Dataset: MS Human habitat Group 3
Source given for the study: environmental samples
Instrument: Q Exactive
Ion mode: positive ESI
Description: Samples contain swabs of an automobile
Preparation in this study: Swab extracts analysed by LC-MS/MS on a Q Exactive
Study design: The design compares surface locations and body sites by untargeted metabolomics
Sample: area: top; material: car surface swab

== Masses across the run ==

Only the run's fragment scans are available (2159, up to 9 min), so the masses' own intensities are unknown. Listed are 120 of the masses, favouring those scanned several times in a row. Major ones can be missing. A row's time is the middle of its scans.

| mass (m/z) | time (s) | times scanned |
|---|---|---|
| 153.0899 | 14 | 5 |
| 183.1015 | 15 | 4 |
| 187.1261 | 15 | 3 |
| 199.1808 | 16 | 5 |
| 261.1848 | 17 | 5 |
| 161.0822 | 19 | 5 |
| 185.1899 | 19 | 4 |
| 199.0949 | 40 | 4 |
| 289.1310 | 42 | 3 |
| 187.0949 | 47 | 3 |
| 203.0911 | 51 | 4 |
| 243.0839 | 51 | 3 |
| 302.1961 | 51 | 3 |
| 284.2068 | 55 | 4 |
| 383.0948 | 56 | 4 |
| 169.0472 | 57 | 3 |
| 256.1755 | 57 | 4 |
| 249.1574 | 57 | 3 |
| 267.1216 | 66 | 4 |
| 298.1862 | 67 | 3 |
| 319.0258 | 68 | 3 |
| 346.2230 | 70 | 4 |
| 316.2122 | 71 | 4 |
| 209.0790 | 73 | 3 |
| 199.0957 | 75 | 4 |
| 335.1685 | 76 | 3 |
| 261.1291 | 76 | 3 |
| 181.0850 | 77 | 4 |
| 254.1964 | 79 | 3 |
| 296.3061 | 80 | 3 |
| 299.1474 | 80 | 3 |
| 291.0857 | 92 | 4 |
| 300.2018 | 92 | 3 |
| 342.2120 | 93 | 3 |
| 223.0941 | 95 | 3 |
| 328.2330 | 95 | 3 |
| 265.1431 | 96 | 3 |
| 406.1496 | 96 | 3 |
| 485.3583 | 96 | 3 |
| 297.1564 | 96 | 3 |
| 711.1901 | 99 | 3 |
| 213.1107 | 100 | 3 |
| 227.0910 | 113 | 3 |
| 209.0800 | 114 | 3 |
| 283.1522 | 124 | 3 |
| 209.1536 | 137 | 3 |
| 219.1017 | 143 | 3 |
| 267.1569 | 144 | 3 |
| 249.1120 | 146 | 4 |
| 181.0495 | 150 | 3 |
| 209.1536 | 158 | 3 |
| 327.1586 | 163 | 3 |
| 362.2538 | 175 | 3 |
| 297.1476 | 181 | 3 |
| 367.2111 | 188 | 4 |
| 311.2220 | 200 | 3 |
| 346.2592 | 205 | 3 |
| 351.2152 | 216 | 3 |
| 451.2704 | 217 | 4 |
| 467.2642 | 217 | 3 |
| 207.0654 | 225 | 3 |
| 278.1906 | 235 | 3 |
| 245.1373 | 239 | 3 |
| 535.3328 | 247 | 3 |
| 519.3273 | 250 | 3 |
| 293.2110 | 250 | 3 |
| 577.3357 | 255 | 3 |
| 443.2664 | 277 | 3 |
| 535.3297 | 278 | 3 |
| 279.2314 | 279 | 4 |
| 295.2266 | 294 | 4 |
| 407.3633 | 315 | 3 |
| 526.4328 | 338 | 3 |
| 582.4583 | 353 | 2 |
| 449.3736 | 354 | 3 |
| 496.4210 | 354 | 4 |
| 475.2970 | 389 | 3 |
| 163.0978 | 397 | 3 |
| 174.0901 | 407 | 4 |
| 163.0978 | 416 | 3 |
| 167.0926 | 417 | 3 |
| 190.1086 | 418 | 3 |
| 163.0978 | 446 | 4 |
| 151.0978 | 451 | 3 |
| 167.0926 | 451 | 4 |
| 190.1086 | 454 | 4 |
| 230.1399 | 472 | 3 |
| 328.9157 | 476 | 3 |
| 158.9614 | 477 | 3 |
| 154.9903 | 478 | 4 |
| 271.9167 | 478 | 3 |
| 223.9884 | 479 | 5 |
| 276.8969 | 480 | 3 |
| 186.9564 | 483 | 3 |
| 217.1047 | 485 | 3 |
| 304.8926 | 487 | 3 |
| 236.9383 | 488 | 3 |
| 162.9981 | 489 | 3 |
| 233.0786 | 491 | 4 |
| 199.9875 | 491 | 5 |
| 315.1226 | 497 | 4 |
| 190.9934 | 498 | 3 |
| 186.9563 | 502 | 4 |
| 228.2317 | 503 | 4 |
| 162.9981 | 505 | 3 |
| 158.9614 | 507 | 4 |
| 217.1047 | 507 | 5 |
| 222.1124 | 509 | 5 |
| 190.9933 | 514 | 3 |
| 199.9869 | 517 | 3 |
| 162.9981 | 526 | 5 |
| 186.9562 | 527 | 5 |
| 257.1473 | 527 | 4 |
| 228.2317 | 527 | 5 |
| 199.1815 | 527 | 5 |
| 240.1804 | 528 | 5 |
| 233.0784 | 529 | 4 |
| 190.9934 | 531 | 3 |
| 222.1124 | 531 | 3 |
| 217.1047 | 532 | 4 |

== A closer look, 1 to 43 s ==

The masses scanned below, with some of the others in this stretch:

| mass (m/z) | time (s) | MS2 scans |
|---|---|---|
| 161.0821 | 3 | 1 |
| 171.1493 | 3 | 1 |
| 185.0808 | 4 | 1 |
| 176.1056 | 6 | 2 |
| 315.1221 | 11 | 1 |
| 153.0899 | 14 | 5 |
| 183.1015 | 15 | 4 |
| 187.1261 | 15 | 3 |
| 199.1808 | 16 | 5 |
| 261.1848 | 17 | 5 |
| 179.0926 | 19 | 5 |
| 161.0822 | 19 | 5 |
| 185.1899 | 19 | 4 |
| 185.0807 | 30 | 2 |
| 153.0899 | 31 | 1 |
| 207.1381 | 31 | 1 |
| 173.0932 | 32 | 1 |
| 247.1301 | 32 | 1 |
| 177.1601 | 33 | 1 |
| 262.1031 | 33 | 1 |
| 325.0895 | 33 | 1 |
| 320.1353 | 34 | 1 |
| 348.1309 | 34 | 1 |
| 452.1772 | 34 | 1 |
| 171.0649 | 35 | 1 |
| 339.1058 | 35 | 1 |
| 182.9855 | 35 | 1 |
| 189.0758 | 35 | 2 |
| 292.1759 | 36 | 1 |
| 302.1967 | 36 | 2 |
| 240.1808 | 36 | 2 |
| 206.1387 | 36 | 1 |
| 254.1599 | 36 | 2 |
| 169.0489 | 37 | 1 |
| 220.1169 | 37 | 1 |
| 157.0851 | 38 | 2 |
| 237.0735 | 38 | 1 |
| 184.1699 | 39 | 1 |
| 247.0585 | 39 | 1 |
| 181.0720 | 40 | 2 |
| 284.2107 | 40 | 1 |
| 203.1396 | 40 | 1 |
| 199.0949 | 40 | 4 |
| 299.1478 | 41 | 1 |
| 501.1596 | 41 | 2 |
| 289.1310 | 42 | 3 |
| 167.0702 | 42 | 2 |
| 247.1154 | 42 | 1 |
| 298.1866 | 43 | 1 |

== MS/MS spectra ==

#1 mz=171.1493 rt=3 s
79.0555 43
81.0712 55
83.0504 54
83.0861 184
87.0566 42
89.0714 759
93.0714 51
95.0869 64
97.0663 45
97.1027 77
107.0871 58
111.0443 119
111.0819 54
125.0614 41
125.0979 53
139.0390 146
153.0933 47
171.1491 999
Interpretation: Ion C9H19N2O+, likely [M+H]+ of C9H18N2O; structure open. Estimated probability 0.89.
Ranked candidates for C9H18N2O [M+H]+:
- 3-Cyclohexyl-1,1-dimethylurea, CN(C)C(=O)NC1CCCCC1: 0.25
- 1-Cyclohexyl-3-ethylurea, CCNC(=O)NC1CCCCC1: 0.05
- none of these: 0.70
Peaks:
- 83.0861 C6H11+ loss of C3H8N2O
- 89.0714 C3H9N2O+ loss of C6H10
- 171.1491 C9H19N2O+ (precursor)

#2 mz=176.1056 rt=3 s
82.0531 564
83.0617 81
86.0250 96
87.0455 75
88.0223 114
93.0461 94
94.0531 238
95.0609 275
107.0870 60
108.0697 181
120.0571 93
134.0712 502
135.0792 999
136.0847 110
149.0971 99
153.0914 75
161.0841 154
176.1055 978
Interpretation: By mass alone: 134.0712 C7H8N3+.

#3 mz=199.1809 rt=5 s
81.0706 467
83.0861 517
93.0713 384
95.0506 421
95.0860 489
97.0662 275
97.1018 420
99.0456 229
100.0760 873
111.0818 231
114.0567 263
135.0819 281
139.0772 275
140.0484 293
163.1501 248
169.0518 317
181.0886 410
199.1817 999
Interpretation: Tentative composition C11H23N2O+. This spectrum alone may not be enough to confirm it.

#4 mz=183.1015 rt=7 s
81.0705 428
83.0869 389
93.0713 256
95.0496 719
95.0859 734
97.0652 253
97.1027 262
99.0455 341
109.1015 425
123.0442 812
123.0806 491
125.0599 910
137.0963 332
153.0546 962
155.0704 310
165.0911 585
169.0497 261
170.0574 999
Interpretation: Ion C10H15O3+, likely [M+H]+ of C10H14O3; structure open. Estimated probability 0.85.
Peaks:
- 81.0705 C6H9+
- 95.0496 C6H7O+ loss of C4H8O2
- 95.0859 C7H11+ loss of C3H4O3
- 97.0652 C6H9O+ loss of C4H6O2
- 109.1015 C8H13+ loss of C2H2O3
- 123.0442 C7H7O2+ loss of C3H8O
- 125.0599 C7H9O2+ loss of C3H6O
- 137.0963 C9H13O+ loss of CH2O2
- 153.0546 C8H9O3+ loss of C2H6
- 155.0704 C8H11O3+ loss of C2H4
- 165.0911 C10H13O2+ loss of H2O

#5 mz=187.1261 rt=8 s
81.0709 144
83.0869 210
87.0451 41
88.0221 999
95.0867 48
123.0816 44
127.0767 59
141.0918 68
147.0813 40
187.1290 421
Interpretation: Tentatively 3-cyclohexyl-1,1-dimethylthiourea, CN(C)C(=S)NC1CCCCC1 (C9H18N2S, [M+H]+). Estimated probability 0.65.
Ranked candidates for C9H18N2S [M+H]+:
- 3-cyclohexyl-1,1-dimethylthiourea, CN(C)C(=S)NC1CCCCC1: 0.65
- none of these: 0.35
Peaks:
- 81.0709 C6H9+
- 88.0221 C3H6NS+ loss of C6H13N
- 95.0867 C7H11+ loss of C2H8N2S

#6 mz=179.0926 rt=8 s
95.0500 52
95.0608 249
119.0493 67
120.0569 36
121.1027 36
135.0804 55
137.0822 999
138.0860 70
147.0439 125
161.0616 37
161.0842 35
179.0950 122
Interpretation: Tentative composition C8H11N4O+. A better scan would help confirm this. Estimated probability 0.78.
Peaks:
- 95.0500 C6H7O+ loss of C2H4N4
- 95.0608 C5H7N2+ loss of C3H4N2O
- 137.0822 C6H9N4+ loss of C2H2O
- 147.0439 C7H5N3O+•
- 179.0950 C8H11N4O+ (precursor)

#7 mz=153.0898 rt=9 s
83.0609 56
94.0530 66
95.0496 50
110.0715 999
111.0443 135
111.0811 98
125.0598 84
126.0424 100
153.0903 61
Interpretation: Ion C9H13O2+, likely [M+H]+ of C9H12O2; structure open.

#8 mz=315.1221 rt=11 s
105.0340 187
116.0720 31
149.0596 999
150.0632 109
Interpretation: [M+H]+ of C18H18O5; probably Diethylene glycol dibenzoate, O=C(OCCOCCOC(=O)c1ccccc1)c1ccccc1 or a near isomer. Estimated probability 0.89.
Ranked candidates for C18H18O5 [M+H]+:
- Diethylene glycol dibenzoate, O=C(OCCOCCOC(=O)c1ccccc1)c1ccccc1: 0.42
- none of these: 0.58
Peaks:
- 105.0340 C7H5O+
- 149.0596 C9H9O2+

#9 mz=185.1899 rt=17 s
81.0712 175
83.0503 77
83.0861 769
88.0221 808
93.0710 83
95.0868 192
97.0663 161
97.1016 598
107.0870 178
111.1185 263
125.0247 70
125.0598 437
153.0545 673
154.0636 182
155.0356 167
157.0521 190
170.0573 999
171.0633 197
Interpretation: Ion C12H25O+, likely [M+H]+ of C12H24O; structure open. Some main peaks are unassigned, so the spectrum may be mixed.

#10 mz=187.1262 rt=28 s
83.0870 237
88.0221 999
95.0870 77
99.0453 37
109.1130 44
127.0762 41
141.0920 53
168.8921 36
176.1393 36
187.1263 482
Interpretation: Tentatively 3-cyclohexyl-1,1-dimethylthiourea, CN(C)C(=S)NC1CCCCC1 (C9H18N2S, [M+H]+). Estimated probability 0.65.
Ranked candidates for C9H18N2S [M+H]+:
- 3-cyclohexyl-1,1-dimethylthiourea, CN(C)C(=S)NC1CCCCC1: 0.65
- none of these: 0.35
Peaks:
- 88.0221 C3H6NS+ loss of C6H13N
- 187.1263 C9H19N2S+ (precursor)

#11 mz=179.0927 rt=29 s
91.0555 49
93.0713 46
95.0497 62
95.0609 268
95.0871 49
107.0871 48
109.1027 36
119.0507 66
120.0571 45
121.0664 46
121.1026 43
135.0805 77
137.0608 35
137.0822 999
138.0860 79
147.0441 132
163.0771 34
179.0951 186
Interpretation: Tentative composition C8H11N4O+. A better scan would help confirm this. Estimated probability 0.78.
Peaks:
- 95.0497 C6H7O+ loss of C2H4N4
- 95.0609 C5H7N2+ loss of C3H4N2O
- 137.0822 C6H9N4+ loss of C2H2O
- 179.0951 C8H11N4O+ (precursor)

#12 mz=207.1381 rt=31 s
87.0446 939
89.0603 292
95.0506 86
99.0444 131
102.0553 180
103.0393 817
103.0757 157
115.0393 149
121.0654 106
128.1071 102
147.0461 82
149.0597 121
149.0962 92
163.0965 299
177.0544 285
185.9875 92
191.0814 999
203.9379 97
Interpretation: Tentative composition C13H19O2+. This spectrum alone may not be enough to confirm it. Some main peaks are unassigned, so the spectrum may be mixed.

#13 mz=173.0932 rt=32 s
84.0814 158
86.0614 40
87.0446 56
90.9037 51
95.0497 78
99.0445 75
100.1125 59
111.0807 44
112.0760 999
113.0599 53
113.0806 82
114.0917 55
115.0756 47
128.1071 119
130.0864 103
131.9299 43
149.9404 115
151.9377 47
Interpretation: Ion C7H13N2O3+, likely [M+H]+ of C7H12N2O3; structure open. Estimated probability 0.86.
Peaks:
- 84.0814 C5H10N+ loss of C2H3NO3
- 87.0446 C4H7O2+ loss of C3H6N2O
- 95.0497 C6H7O+ loss of CH6N2O2
- 99.0445 C5H7O2+ loss of C2H6N2O
- 112.0760 C6H10NO+ loss of CH3NO2
- 113.0599 C6H9O2+ loss of CH4N2O
- 114.0917 C6H12NO+ loss of CHNO2
- 115.0756 C6H11O2+ loss of CH2N2O
- 130.0864 C6H12NO2+ loss of HNCO

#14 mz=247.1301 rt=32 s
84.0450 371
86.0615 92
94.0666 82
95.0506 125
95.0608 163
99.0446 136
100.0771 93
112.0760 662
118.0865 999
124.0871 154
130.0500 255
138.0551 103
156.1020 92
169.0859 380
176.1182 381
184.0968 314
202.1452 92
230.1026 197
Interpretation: By mass alone: 156.1020 C8H14NO2+, 130.0500 C5H8NO3+, 124.0871 C6H10N3+, 118.0865 C5H12NO2+, 112.0760 C6H10NO+, 99.0446 C5H7O2+, 95.0608 C5H7N2+, 84.0450 C4H6NO+.

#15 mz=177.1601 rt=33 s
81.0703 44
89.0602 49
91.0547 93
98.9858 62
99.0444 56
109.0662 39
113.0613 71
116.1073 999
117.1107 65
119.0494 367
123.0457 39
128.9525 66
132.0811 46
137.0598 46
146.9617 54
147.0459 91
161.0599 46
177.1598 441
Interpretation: Tentative composition C8H21N2O2+. A better scan would help confirm this. Estimated probability 0.73.
Peaks:
- 81.0703 C6H9+
- 91.0547 C7H7+
- 116.1073 C6H14NO+ loss of C2H7NO
- 177.1598 C8H21N2O2+ (precursor)

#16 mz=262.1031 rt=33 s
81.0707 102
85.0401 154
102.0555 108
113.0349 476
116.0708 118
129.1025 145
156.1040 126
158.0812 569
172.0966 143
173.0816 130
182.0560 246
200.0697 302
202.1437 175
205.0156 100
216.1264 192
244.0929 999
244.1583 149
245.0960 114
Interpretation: Ion C9H16N3O6+, likely [M+H]+ of C9H15N3O6; structure open. Estimated probability 0.75.
Peaks:
- 81.0707 C6H9+
- 85.0401 C3H5N2O+
- 102.0555 C4H8NO2+
- 113.0349 C4H5N2O2+
- 116.0708 C5H10NO2+
- 129.1025 C6H13N2O+
- 158.0812 C7H12NO3+
- 172.0966 C8H14NO3+ loss of CH2N2O3
- 173.0816 C8H13O4+ loss of CH3N3O2
- 182.0560 C7H8N3O3+
- 244.0929 C9H14N3O5+ loss of H2O

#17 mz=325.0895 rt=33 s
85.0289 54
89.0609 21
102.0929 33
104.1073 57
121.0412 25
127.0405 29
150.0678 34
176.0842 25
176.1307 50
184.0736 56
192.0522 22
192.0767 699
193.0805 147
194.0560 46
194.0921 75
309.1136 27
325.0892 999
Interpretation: Tentative composition C13H18NaO8+. A better scan would help confirm this. Estimated probability 0.84.
Peaks:
- 85.0289 C4H5O2+
- 325.0892 C13H18NaO8+ (precursor)

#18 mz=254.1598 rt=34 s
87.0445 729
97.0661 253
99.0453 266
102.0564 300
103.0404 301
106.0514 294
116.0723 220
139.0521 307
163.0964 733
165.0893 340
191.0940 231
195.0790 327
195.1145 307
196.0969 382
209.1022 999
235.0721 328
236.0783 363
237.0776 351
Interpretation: Tentative composition C10H24NO6+.

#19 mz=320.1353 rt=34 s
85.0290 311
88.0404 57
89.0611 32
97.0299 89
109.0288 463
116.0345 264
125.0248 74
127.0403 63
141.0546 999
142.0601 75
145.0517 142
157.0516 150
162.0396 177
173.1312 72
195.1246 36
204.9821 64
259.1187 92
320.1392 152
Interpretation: Formula candidates: C14H18N5O4+ 0.65. The first would be C14H17N5O4 as [M+H]+. Under C14H18N5O4+: peaks explained: 259.1187 C13H15N4O2+, 157.0516 C8H5N4+, 145.0517 C7H5N4+, 141.0546 C7H9O3+, 116.0345 C4H6NO3+, 109.0288 C6H5O2+, 88.0404 C3H6NO2+, 85.0290 C4H5O2+.

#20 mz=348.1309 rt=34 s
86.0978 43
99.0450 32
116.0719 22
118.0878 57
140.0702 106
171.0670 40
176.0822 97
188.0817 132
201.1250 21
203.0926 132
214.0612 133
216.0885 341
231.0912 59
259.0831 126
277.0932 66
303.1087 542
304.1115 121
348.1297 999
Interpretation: [M+H]+ of C15H17N5O5; probably Kinetin Riboside, OCC1OC(n2cnc3c(NCc4ccco4)ncnc32)C(O)C1O or a near isomer. Estimated probability 0.90.
Ranked candidates for C15H17N5O5 [M+H]+:
- Kinetin Riboside, OCC1OC(n2cnc3c(NCc4ccco4)ncnc32)C(O)C1O: 0.48
- CC#Cc1nc(N)c2c(C(N)=O)cn(C3OC(CO)C(O)C3O)c2n1: 0.06
- none of these: 0.46
Peaks:
- 99.0450 C5H7O2+
- 140.0702 C7H10NO2+
- 171.0670 C9H7N4+
- 176.0822 C9H10N3O+
- 188.0817 C10H10N3O+
- 214.0612 C11H8N3O2+
- 216.0885 C10H10N5O+
- 259.0831 C12H11N4O3+ loss of C3H7NO2
- 277.0932 C12H13N4O4+ loss of C3H5NO
- 303.1087 C14H15N4O4+ loss of CH3NO
- 348.1297 C15H18N5O5+ (precursor)

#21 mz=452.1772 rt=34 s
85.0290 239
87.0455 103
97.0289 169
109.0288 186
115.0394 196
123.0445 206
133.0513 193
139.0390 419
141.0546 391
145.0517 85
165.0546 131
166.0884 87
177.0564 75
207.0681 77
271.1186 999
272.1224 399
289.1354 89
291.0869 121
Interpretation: Tentatively COc1cc(OC2OC(COC3OCC(O)(CO)C3O)C(O)C(O)C2O)ccc1O or a related isomer (C18H26O12, [M+NH4]+). Estimated probability 0.51.
Peaks:
- 85.0290 C4H5O2+
- 97.0289 C5H5O2+
- 109.0288 C6H5O2+
- 115.0394 C5H7O3+
- 123.0445 C7H7O2+
- 139.0390 C7H7O3+
- 141.0546 C7H9O3+
- 165.0546 C9H9O3+
- 271.1186 C13H19O6+
- 291.0869 C15H15O6+

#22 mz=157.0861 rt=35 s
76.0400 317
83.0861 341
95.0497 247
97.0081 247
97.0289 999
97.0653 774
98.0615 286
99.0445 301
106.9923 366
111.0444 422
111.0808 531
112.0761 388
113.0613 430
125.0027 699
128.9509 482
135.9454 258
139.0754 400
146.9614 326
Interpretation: Ion C8H13O3+, likely [M+H]+ of C8H12O3; structure open. Some main peaks are unassigned, so the spectrum may be mixed.

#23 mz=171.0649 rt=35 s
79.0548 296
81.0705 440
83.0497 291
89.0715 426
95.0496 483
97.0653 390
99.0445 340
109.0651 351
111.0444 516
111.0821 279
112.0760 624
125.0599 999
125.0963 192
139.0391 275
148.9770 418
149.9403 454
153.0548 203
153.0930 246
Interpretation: Neutral losses: CH4O to 139.0391, CH2O2 to 125.0599, C2H4O2 to 111.0444, C2H2O3 to 97.0653. By mass alone: 153.0548 C8H9O3+, 139.0391 C7H7O3+, 125.0599 C7H9O2+, 111.0444 C6H7O2+, 109.0651 C7H9O+, 99.0445 C5H7O2+, 97.0653 C6H9O+, 95.0496 C6H7O+, 89.0715 C3H9N2O+, 83.0497 C5H7O+, 81.0705 C6H9+, 79.0548 C6H7+.

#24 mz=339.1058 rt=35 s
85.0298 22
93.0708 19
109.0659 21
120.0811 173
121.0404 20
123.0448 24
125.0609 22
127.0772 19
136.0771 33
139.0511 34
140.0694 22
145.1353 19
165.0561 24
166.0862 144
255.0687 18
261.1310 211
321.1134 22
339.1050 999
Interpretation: By mass alone: 123.0448 C7H7O2+, 120.0811 C8H10N+.

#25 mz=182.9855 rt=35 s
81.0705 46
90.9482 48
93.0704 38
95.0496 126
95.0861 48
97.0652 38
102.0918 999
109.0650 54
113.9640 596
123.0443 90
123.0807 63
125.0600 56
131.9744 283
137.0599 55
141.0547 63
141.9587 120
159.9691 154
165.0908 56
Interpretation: Probably not a sample metabolite as such: iron adduct ion, FeC5H7N2O2+. Estimated probability 0.70.

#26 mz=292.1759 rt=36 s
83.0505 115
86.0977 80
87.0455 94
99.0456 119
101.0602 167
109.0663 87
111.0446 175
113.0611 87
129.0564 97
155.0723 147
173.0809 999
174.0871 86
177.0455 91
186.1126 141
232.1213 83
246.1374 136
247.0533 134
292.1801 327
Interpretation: Formula candidates: C13H26NO6+ 0.10. By mass alone: 101.0602 C5H9O2+.

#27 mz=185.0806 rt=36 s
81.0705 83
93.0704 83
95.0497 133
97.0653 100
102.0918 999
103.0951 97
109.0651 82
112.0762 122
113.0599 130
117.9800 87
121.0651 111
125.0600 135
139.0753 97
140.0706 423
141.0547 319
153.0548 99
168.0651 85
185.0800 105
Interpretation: Ion C9H13O4+, likely [M+H]+ of C9H12O4; structure open. Some main peaks are unassigned, so the spectrum may be mixed.

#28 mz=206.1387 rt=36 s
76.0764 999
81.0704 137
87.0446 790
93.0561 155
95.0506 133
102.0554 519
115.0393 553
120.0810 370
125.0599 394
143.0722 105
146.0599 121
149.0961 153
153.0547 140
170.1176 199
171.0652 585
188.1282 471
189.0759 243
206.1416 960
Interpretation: Neutral losses: H2O to 188.1282, 2 H2O to 170.1176. By mass alone: 102.0554 C4H8NO2+, 87.0446 C4H7O2+, 76.0764 C3H10NO+.

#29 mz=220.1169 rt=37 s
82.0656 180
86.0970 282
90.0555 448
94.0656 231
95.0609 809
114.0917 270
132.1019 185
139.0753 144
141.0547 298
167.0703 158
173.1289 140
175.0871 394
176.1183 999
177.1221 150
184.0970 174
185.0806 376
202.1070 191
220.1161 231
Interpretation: Tentative composition C9H18NO5+. Estimated probability 0.83.
Peaks:
- 82.0656 C5H8N+
- 86.0970 C5H12N+
- 90.0555 C3H8NO2+
- 94.0656 C6H8N+
- 114.0917 C6H12NO+
- 132.1019 C6H14NO2+ loss of C3H4O3
- 139.0753 C8H11O2+
- 141.0547 C7H9O3+
- 167.0703 C9H11O3+ loss of 2 H2O + NH3
- 184.0970 C9H14NO3+ loss of 2 H2O
- 185.0806 C9H13O4+ loss of H2O + NH3
- 202.1070 C9H16NO4+ loss of H2O
- 220.1161 C9H18NO5+ (precursor)

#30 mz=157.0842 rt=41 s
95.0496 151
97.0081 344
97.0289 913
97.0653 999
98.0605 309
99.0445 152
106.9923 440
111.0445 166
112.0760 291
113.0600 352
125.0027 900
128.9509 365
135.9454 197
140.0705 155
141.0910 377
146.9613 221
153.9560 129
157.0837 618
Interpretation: Tentative composition C6H14NaO3+. This spectrum alone may not be enough to confirm it. Some main peaks are unassigned, so the spectrum may be mixed.

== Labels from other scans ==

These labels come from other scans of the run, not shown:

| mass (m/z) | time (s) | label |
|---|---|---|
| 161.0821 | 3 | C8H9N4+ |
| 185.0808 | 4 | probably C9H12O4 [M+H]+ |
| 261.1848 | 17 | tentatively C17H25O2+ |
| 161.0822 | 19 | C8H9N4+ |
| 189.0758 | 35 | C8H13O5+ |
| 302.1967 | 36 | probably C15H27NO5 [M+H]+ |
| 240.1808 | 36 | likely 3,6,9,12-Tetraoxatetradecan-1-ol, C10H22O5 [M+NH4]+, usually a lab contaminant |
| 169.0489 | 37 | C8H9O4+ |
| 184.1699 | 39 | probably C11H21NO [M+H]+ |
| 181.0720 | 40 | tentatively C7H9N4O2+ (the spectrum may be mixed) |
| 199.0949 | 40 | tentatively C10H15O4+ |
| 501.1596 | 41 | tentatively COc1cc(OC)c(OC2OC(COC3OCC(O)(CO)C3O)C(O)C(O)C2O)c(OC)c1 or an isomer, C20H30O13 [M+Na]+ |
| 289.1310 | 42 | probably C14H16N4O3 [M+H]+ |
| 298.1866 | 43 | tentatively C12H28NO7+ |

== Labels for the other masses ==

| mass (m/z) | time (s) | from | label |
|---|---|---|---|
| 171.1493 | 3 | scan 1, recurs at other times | probably C9H18N2O [M+H]+ (perhaps background, or a peak's tail) |
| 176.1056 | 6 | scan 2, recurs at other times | no label (perhaps background, or a peak's tail) |
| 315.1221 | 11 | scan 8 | likely Diethylene glycol dibenzoate or an isomer, C18H18O5 [M+H]+, usually a lab contaminant |
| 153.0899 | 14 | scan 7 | probably C9H12O2 [M+H]+ |
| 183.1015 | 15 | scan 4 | probably C10H14O3 [M+H]+ |
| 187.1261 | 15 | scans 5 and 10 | tentatively 3-cyclohexyl-1,1-dimethylthiourea, C9H18N2S [M+H]+ |
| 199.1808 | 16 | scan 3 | tentatively C11H23N2O+ |
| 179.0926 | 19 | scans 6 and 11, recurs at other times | tentatively C8H11N4O+ (perhaps background, or a peak's tail) |
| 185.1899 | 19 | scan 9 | probably C12H24O [M+H]+ (the spectrum may be mixed) |
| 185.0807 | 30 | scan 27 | probably C9H12O4 [M+H]+ (the spectrum may be mixed) |
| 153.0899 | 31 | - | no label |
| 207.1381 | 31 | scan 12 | tentatively C13H19O2+ (the spectrum may be mixed) |
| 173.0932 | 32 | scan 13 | probably C7H12N2O3 [M+H]+ |
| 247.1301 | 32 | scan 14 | no label |
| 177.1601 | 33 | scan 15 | tentatively C8H21N2O2+ |
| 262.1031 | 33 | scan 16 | probably C9H15N3O6 [M+H]+ |
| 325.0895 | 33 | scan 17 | tentatively C13H18NaO8+ |
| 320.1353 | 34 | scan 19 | no label |
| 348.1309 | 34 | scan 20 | likely Kinetin Riboside or an isomer, C15H17N5O5 [M+H]+ |
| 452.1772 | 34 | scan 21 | tentatively COc1cc(OC2OC(COC3OCC(O)(CO)C3O)C(O)C(O)C2O)ccc1O or an isomer, C18H26O12 [M+NH4]+ |
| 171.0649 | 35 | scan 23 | no label |
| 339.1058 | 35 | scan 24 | no label |
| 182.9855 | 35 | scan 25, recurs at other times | probably an iron adduct ion (perhaps background, or a peak's tail) |
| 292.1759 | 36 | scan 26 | no label |
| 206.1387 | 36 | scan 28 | no label |
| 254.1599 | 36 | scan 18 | tentatively C10H24NO6+ |
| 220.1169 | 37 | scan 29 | tentatively C9H18NO5+ |
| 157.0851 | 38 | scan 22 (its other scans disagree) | probably C8H12O3 [M+H]+ (the spectrum may be mixed) |
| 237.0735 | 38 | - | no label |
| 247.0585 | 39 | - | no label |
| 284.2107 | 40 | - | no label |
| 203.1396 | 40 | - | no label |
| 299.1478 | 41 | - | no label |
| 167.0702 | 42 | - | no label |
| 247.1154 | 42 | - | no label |